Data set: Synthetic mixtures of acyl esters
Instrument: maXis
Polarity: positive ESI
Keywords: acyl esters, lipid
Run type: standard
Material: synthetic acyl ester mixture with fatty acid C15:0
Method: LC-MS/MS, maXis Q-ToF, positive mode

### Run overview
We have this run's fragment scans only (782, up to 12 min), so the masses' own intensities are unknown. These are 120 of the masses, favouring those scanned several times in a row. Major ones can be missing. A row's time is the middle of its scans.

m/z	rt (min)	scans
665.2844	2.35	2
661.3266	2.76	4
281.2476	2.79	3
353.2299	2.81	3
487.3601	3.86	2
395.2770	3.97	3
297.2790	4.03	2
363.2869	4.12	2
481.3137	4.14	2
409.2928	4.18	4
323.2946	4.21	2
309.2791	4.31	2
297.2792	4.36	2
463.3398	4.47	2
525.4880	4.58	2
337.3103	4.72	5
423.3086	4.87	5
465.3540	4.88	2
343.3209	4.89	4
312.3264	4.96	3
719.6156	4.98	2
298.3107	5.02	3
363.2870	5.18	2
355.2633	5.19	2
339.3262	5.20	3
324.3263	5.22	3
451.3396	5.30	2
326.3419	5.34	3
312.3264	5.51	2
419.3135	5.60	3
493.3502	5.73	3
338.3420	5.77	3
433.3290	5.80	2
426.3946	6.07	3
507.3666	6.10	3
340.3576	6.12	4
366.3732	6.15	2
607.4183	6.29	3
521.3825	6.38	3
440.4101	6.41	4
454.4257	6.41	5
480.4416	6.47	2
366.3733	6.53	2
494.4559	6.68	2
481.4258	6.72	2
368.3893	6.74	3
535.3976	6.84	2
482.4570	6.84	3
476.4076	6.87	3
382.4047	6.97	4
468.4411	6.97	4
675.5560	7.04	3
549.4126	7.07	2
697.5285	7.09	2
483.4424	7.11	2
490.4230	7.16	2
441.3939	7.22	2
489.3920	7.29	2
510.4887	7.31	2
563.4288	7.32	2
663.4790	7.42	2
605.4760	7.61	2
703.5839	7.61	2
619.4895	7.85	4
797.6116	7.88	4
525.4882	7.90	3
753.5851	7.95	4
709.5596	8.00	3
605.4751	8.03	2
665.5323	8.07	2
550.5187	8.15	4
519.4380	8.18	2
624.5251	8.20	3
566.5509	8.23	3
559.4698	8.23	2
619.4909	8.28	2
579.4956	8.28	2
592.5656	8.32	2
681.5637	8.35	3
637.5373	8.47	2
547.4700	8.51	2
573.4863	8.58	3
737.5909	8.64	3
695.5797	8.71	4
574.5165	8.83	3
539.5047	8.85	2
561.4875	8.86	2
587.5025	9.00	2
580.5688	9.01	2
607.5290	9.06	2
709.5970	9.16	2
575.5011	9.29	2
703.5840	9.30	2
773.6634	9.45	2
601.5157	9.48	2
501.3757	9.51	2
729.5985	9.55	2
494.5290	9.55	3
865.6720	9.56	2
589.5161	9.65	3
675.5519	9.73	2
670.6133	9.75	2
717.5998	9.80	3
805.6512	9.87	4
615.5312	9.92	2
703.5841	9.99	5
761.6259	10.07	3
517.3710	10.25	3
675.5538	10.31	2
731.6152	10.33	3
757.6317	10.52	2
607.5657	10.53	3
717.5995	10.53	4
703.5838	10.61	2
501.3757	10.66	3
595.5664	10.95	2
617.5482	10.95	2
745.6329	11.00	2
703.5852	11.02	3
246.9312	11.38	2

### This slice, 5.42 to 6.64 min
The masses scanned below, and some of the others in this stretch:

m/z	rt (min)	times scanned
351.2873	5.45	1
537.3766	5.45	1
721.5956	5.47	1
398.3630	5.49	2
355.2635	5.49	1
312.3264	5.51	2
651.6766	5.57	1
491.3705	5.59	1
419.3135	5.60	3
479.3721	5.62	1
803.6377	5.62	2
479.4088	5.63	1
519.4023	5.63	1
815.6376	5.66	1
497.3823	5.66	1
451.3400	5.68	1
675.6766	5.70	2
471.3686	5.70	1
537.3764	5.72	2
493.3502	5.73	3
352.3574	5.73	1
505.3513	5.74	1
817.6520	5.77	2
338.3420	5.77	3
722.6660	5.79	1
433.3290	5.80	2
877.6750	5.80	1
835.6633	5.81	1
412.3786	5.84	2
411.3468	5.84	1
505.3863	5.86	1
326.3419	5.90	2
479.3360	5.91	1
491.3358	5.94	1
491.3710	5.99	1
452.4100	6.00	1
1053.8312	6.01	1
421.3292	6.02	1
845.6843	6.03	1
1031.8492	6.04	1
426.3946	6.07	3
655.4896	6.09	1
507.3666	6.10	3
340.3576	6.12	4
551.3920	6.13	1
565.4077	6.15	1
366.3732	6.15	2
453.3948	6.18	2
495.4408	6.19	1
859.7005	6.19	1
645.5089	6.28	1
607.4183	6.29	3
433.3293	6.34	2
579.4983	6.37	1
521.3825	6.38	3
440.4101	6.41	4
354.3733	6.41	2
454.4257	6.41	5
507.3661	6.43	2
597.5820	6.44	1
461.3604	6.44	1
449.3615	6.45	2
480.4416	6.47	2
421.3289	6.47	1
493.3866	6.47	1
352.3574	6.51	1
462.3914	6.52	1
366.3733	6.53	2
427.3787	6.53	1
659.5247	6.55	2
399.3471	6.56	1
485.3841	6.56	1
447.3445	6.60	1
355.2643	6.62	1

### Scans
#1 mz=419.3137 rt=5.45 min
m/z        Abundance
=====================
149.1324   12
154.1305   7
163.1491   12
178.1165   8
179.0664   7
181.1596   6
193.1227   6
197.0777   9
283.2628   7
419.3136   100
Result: Assigned ions: 283.2628 C18H35O2+, 197.0777 C8H14NaO4+, 193.1227 C12H17O2+, 149.1324 C11H17+. Ion C24H44NaO4+, likely [M+Na]+ of C24H44O4; structure open.

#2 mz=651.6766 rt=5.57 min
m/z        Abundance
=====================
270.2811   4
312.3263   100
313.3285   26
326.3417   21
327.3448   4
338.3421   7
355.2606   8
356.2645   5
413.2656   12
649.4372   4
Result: Assigned ions: 338.3421 C22H44NO+, 326.3417 C21H44NO+, 312.3263 C20H42NO+. Best ion formula, uncertain: C42H87N2O2+. Estimated probability 0.55.

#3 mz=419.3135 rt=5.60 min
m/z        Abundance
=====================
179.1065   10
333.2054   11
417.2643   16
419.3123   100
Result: Best ion formula, uncertain: C24H44NaO4+. A better scan would help confirm this.

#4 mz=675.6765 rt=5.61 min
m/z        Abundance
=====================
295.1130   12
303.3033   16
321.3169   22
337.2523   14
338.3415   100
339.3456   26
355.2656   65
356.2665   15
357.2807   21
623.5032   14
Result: Best ion formula, uncertain: C44H87N2O2+. Another ion of the same compound would help confirm this.

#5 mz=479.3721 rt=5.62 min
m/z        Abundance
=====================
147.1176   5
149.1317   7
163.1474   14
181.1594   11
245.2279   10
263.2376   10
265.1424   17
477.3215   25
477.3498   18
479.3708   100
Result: Best ion formula, uncertain: C29H51O5+. A better scan would help confirm this.

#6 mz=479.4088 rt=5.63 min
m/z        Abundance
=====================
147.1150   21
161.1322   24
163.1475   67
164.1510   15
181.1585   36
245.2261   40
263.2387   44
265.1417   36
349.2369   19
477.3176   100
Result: The ion is C30H55O4+. A better scan would help confirm this.

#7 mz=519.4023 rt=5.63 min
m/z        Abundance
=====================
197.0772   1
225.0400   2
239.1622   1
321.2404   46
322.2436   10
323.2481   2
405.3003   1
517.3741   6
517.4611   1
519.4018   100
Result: Best ion formula, uncertain: C32H55O5+. A better scan would help confirm this.

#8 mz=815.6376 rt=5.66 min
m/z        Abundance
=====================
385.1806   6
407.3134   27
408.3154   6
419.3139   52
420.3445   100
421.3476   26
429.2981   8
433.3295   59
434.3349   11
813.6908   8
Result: This mass peaks at the same time as that of scan 1, and together they fit one molecule, C24H44O4, as [M+Na]+ there and [2M+Na]+ here. [2M+Na]+ of C24H44O4; probably 3-[(Z)-octadec-9-enoyl]oxyhexanoic acid, CCCCCCCCC=CCCCCCCCC(=O)OC(CCC)CC(=O)O or a near isomer. Another ion of the same compound would help confirm this. Estimated probability 0.72.

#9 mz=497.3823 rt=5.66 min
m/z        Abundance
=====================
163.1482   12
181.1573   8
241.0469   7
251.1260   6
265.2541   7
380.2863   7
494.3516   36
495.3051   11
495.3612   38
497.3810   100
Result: Low-mass fragments fit 163.1482 C12H19+. No formula scored well. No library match.

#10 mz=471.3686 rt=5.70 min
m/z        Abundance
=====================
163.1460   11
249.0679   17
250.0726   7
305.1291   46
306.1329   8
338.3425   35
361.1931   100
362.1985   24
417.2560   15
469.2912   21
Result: The ion is C27H51O6+. Another ion of the same compound would help confirm this. Some main peaks are unassigned, so the spectrum may be mixed.

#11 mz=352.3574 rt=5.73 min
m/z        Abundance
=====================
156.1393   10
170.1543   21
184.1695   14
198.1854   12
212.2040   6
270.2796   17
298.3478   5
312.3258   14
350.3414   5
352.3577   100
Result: [M+H]+ of C23H45NO; a weak lead is amylamine-C18:1, CCCCCCCCC=CCCCCCCCC(=O)NCCCCC or something close to it. Estimated probability 0.55.

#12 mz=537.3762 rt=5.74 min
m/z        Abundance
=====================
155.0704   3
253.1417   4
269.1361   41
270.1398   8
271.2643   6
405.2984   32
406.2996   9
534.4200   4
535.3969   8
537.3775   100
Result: Ion C29H54NaO7+, likely [M+Na]+ of C29H54O7; structure open. Estimated probability 0.94.

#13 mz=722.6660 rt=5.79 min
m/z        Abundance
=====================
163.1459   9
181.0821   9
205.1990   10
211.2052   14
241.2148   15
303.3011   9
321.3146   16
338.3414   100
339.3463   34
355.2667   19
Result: Fragment formulas: 338.3414 C22H44NO+, 321.3146 C22H41O+, 241.2148 C15H29O2+, 211.2052 C14H27O+. Best ion formula, uncertain: C45H88NO5+. Estimated probability 0.53.

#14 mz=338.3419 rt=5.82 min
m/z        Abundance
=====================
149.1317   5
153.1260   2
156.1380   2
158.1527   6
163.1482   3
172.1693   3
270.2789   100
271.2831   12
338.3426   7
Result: Mass differences fit C5H8 to 270.2789. Fragments: 270.2789 C17H36NO+, 149.1317 C11H17+. [M+H]+ of C22H43NO; a weak lead is amylamine-C17:1, CCCCCCC=CCCCCCCCCC(=O)NCCCCC or something close to it. Estimated probability 0.51.

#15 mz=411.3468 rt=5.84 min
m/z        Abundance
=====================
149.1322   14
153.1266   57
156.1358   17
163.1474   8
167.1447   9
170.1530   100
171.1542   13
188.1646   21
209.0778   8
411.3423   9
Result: Peaks explained: 163.1474 C12H19+, 153.1266 C10H17O+, 149.1322 C11H17+. Best ion formula, uncertain: C25H47O4+. Some main peaks are unassigned, so the spectrum may be mixed.

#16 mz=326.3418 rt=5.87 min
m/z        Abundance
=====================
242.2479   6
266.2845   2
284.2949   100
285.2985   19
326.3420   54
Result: Fragments: 284.2949 C18H38NO+, 242.2479 C15H32NO+. Ion C21H44NO+, likely [M+H]+ of C21H43NO; structure open. Estimated probability 0.97.
Candidates for C21H43NO [M+H]+, with the chance of each: 0.33 N-propan-2-yloctadecanamide, CCCCCCCCCCCCCCCCCC(=O)NC(C)C; 0.03 16-methyl-N-propan-2-ylheptadecanamide, CC(C)CCCCCCCCCCCCCCC(=O)NC(C)C; 0.64 none of these

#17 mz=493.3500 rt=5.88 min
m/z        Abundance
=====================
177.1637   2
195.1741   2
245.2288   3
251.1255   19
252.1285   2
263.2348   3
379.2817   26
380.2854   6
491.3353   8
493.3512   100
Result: Assigned product ions: 379.2817 C21H40NaO4+, 251.1255 C12H20NaO4+. Ion C27H50NaO6+, likely [M+Na]+ of C27H50O6; structure open. Estimated probability 0.90.

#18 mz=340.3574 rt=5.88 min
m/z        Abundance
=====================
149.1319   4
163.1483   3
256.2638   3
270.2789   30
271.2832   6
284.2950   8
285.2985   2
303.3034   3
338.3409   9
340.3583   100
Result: Mass differences fit C4H8 to 284.2950. Peaks explained: 284.2950 C18H38NO+, 270.2789 C17H36NO+. [M+H]+ of C22H45NO; a weak lead is amylamine-C17:0, CCCCCCCCCCCCCCCCC(=O)NCCCCC or something close to it. Estimated probability 0.67.

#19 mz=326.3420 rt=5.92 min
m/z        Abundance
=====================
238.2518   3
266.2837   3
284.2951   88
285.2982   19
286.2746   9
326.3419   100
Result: Ion C21H44NO+, likely [M+H]+ of C21H43NO; structure open. Estimated probability 0.96. Likely class: Fatty Acyls.
Candidates for C21H43NO [M+H]+, with the chance of each: 0.33 N-propan-2-yloctadecanamide, CCCCCCCCCCCCCCCCCC(=O)NC(C)C; 0.03 16-methyl-N-propan-2-ylheptadecanamide, CC(C)CCCCCCCCCCCCCCC(=O)NC(C)C; 0.64 none of these

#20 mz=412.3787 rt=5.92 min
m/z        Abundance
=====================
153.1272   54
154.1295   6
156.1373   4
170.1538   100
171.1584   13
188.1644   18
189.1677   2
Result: Fragment formulas: 188.1644 C10H22NO2+, 170.1538 C10H20NO+, 153.1272 C10H17O+. Best ion formula, uncertain: C25H50NO3+. Estimated probability 0.88. Likely class: Fatty Acyls.

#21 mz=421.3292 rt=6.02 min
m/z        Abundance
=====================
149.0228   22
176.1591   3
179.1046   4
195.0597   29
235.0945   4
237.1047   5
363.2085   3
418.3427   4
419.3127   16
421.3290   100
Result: Best ion formula, uncertain: C24H46NaO4+.

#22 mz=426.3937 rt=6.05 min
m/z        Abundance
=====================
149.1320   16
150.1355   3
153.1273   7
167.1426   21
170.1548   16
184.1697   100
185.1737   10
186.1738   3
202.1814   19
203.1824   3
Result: Assigned ions: 184.1697 C11H22NO+, 167.1426 C11H19O+, 149.1320 C11H17+. The ion is C26H52NO3+. Estimated probability 0.93.

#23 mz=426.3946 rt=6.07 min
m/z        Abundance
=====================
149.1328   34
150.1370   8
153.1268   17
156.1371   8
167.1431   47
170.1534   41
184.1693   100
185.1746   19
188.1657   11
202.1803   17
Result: The ion is C26H52NO3+. Estimated probability 0.93. Likely class: Fatty Acyls.

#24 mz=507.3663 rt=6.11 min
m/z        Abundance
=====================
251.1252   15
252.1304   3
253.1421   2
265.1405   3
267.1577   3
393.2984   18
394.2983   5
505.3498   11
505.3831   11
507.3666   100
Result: Assigned ions: 265.1405 C13H22NaO4+, 251.1252 C12H20NaO4+. Ion C28H52NaO6+, likely [M+Na]+ of C28H52O6; structure open. Estimated probability 0.81.

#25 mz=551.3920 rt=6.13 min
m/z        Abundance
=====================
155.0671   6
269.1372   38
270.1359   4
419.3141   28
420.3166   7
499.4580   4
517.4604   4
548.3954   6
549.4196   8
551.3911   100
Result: Ion C30H56NaO7+, likely [M+Na]+ of C30H56O7; structure open. Estimated probability 0.83.

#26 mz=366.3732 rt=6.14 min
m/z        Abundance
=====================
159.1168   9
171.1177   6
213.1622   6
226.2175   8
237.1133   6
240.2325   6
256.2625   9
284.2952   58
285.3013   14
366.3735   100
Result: The ion is C24H48NO+. Estimated probability 0.99.

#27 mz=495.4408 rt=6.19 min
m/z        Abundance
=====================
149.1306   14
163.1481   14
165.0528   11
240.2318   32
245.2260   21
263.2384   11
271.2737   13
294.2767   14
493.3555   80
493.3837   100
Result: The ion is C31H59O4+. A better scan would help confirm this. Some main peaks are unassigned, so the spectrum may be mixed.

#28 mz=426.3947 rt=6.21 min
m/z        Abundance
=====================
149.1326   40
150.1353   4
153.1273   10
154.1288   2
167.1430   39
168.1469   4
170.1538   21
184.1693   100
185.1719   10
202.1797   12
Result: Fragment formulas: 202.1797 C11H24NO2+, 184.1693 C11H22NO+, 170.1538 C10H20NO+, 167.1430 C11H19O+, 153.1273 C10H17O+, 149.1326 C11H17+. The ion is C26H52NO3+. Estimated probability 0.93. Likely class: Fatty Acyls.

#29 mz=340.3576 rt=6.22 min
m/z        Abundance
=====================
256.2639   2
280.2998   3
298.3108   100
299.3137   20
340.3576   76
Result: Mass differences fit C3H6 to 298.3108. Ion C22H46NO+, likely [M+H]+ of C22H45NO; structure open. Estimated probability 0.98. Likely class: Fatty Acyls.
Candidates for C22H45NO [M+H]+, with the chance of each: 0.13 N-hexylhexadecanamide, CCCCCCCCCCCCCCCC(=O)NCCCCCC; 0.87 none of these

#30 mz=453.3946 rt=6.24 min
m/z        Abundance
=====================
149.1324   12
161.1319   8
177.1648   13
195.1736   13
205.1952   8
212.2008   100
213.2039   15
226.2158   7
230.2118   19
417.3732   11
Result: Mass differences fit 2 H2O to 417.3732. The ion is C28H53O4+. Some main peaks are unassigned, so the spectrum may be mixed.

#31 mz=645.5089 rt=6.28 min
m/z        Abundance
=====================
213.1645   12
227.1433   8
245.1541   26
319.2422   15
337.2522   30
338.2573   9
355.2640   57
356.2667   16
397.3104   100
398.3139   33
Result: [M+H]+ of C40H68O6; probably CCCCCCC=CCCCCCCCC(=O)OC1CCC2(C)C(C1)CC(O)C1C2CC(O)C2(C)C(C(C)CCC(=O)O)CCC12 or a near isomer. Estimated probability 0.89. Likely class: Steroids and steroid derivatives.

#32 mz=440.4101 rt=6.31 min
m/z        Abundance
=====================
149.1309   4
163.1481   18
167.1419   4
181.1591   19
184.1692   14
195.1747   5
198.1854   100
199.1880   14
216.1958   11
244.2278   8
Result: [M+H]+ of C27H53NO3; a weak lead is 9-(octadecylamino)-9-oxononanoic acid, CCCCCCCCCCCCCCCCCCNC(=O)CCCCCCCC(=O)O or something close to it. Estimated probability 0.52.

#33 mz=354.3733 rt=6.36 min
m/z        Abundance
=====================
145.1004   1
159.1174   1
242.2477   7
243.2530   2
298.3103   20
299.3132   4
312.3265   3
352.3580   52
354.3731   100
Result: Mass differences fit C4H8 to 298.3103. Ion C23H48NO+, likely [M+H]+ of C23H47NO; structure open.

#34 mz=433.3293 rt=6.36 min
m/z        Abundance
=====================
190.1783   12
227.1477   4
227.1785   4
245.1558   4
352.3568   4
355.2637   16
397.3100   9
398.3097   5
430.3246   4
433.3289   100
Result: No formula scored well. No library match.

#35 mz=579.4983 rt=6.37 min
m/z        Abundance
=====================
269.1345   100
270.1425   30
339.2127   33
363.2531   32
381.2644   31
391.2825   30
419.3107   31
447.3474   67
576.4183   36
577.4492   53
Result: Best ion formula, uncertain: C36H67O5+. A better scan would help confirm this.

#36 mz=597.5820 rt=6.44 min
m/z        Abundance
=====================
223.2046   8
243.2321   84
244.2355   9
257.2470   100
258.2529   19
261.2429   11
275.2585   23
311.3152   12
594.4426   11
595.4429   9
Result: Assigned ions: 275.2585 C16H35O3+, 261.2429 C15H33O3+, 257.2470 C16H33O2+, 243.2321 C15H31O2+. The ion is C38H77O4+. Estimated probability 0.97.

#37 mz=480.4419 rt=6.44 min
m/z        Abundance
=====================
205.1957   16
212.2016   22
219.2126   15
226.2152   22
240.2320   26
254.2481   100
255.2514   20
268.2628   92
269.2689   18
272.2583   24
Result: Fragment formulas: 268.2628 C17H34NO+, 254.2481 C16H32NO+, 240.2320 C15H30NO+. Best ion formula, uncertain: C30H58NO3+. Estimated probability 0.80.

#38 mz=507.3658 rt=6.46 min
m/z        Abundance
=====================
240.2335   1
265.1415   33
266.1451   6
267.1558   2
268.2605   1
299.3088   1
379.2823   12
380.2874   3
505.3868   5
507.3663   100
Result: Assigned ions: 267.1558 C13H24NaO4+, 265.1415 C13H22NaO4+. Ion C28H52NaO6+, likely [M+Na]+ of C28H52O6; structure open. Estimated probability 0.89. Likely class: Fatty Acyls.

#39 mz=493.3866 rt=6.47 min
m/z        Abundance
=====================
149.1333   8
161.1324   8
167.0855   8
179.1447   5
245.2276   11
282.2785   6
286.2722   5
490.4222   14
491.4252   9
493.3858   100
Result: Low-mass fragments fit 161.1324 C12H17+. No formula scored well. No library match.

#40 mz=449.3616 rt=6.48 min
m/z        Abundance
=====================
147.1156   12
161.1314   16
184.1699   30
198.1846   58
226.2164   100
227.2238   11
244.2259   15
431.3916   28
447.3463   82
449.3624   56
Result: Best ion formula, uncertain: C26H50NaO4+. Another ion of the same compound would help confirm this. Some main peaks are unassigned, so the spectrum may be mixed.

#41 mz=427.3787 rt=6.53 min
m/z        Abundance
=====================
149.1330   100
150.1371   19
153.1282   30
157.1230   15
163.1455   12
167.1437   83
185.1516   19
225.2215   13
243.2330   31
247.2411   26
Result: Assigned product ions: 243.2330 C15H31O2+, 167.1437 C11H19O+, 149.1330 C11H17+. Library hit: CCCCCCCCCCCCCCC(=O)OC(CCCCCCCC)CC(=O)O; C26H50O4; [M+H]+. Chain isomers are possible.

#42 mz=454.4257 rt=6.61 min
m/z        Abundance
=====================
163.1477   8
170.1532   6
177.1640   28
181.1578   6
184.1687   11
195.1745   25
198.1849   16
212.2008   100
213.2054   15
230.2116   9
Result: [M+H]+ of C28H55NO3; a weak lead is 12-(hexadecanoylamino)dodecanoic acid, CCCCCCCCCCCCCCCC(=O)NCCCCCCCCCCCC(=O)O or something close to it. Estimated probability 0.51.
Candidates for C28H55NO3 [M+H]+, with the chance of each: 0.15 12-(hexadecanoylamino)dodecanoic acid, CCCCCCCCCCCCCCCC(=O)NCCCCCCCCCCCC(=O)O; 0.85 none of these

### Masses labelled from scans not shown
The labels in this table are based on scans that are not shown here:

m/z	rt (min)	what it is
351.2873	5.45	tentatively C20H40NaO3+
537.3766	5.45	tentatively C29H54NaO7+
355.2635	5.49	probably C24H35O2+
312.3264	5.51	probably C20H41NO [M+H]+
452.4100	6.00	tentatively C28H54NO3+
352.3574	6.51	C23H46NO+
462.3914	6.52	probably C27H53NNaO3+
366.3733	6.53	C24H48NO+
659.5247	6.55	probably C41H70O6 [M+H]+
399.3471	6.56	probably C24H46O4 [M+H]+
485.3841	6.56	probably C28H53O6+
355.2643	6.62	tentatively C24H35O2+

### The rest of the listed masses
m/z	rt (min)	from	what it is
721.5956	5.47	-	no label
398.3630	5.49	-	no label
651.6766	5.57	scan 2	tentatively C42H87N2O2+
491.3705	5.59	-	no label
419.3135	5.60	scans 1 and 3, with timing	probably [M+Na]+ of the molecule that gives 815.6376 (likely 3-[(Z)-octadec-9-enoyl]oxyhexanoic acid or an isomer)
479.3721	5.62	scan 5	tentatively C29H51O5+
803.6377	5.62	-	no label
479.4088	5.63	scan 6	probably C30H55O4+
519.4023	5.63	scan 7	tentatively C32H55O5+
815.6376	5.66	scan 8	likely 3-[(Z)-octadec-9-enoyl]oxyhexanoic acid or an isomer, C24H44O4 [2M+Na]+
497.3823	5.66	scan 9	no label
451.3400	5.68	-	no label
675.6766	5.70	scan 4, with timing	probably [2M+H]+ of the molecule that gives 338.3420 (tentatively amylamine-C17:1 or an isomer), usually a lab contaminant
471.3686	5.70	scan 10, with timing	probably [M+H]+ of the molecule that gives 493.3502 (C27H50O6)
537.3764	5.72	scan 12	probably C29H54O7 [M+Na]+
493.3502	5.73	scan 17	probably C27H50O6 [M+Na]+
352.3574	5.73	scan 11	tentatively amylamine-C18:1 or an isomer, C23H45NO [M+H]+, usually a lab contaminant
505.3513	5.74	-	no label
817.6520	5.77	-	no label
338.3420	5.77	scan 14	tentatively amylamine-C17:1 or an isomer, C22H43NO [M+H]+, usually a lab contaminant
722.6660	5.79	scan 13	tentatively C45H88NO5+
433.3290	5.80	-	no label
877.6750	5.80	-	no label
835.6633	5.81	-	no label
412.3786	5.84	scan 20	tentatively C25H50NO3+
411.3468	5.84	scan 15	tentatively C25H47O4+ (the spectrum may be mixed)
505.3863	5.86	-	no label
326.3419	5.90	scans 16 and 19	probably C21H43NO [M+H]+
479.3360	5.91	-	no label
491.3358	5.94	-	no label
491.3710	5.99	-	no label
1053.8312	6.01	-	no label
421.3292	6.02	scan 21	tentatively C24H46NaO4+
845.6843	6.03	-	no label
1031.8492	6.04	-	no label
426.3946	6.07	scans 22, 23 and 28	C26H52NO3+
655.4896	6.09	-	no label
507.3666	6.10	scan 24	probably C28H52O6 [M+Na]+
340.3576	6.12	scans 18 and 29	tentatively amylamine-C17:0 or an isomer, C22H45NO [M+H]+
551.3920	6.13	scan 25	probably C30H56O7 [M+Na]+
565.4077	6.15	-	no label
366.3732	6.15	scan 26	C24H48NO+
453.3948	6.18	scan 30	probably C28H53O4+ (the spectrum may be mixed)
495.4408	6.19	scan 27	probably C31H59O4+ (the spectrum may be mixed)
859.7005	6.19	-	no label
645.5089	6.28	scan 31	likely CCCCCCC=CCCCCCCCC(=O)OC1CCC2(C)C(C1)CC(O)C1C2CC(O)C2(C)C(C(C)CCC(=O)O)CCC12 or an isomer, C40H68O6 [M+H]+
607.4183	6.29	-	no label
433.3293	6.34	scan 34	no label
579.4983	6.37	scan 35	tentatively C36H67O5+
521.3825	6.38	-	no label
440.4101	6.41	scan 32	tentatively 9-(octadecylamino)-9-oxononanoic acid or an isomer, C27H53NO3 [M+H]+
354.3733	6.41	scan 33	probably C23H47NO [M+H]+
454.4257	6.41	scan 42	tentatively 12-(hexadecanoylamino)dodecanoic acid or an isomer, C28H55NO3 [M+H]+
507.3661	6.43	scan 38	probably C28H52O6 [M+Na]+
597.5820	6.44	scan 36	C38H77O4+
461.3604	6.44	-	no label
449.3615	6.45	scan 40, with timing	probably [M+Na]+ of the molecule that gives 427.3787 (putatively CCCCCCCCCCCCCCC(=O)OC(CCCCCCCC)CC(=O)O or an isomer)
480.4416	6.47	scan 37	tentatively C30H58NO3+
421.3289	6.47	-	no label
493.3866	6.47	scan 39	no label
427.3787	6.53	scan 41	putatively CCCCCCCCCCCCCCC(=O)OC(CCCCCCCC)CC(=O)O or an isomer, C26H50O4 [M+H]+
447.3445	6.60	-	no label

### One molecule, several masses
- At 5.66 min, 2 masses probably come from one molecule, likely 3-[(Z)-octadec-9-enoyl]oxyhexanoic acid or an isomer (C24H44O4): 815.6376 [2M+Na]+ and 419.3135 [M+Na]+.
- At 5.73 min, 2 masses probably come from one molecule, C27H50O6: 493.3502 [M+Na]+ and 471.3686 [M+H]+.
- At 5.77 min, 2 masses probably come from one molecule, tentatively amylamine-C17:1 or an isomer (C22H43NO), usually a lab contaminant: 338.3420 [M+H]+ and 675.6766 [2M+H]+.
- At 6.53 min, 2 masses probably come from one molecule, putatively CCCCCCCCCCCCCCC(=O)OC(CCCCCCCC)CC(=O)O or an isomer (C26H50O4): 427.3787 [M+H]+ and 449.3615 [M+Na]+.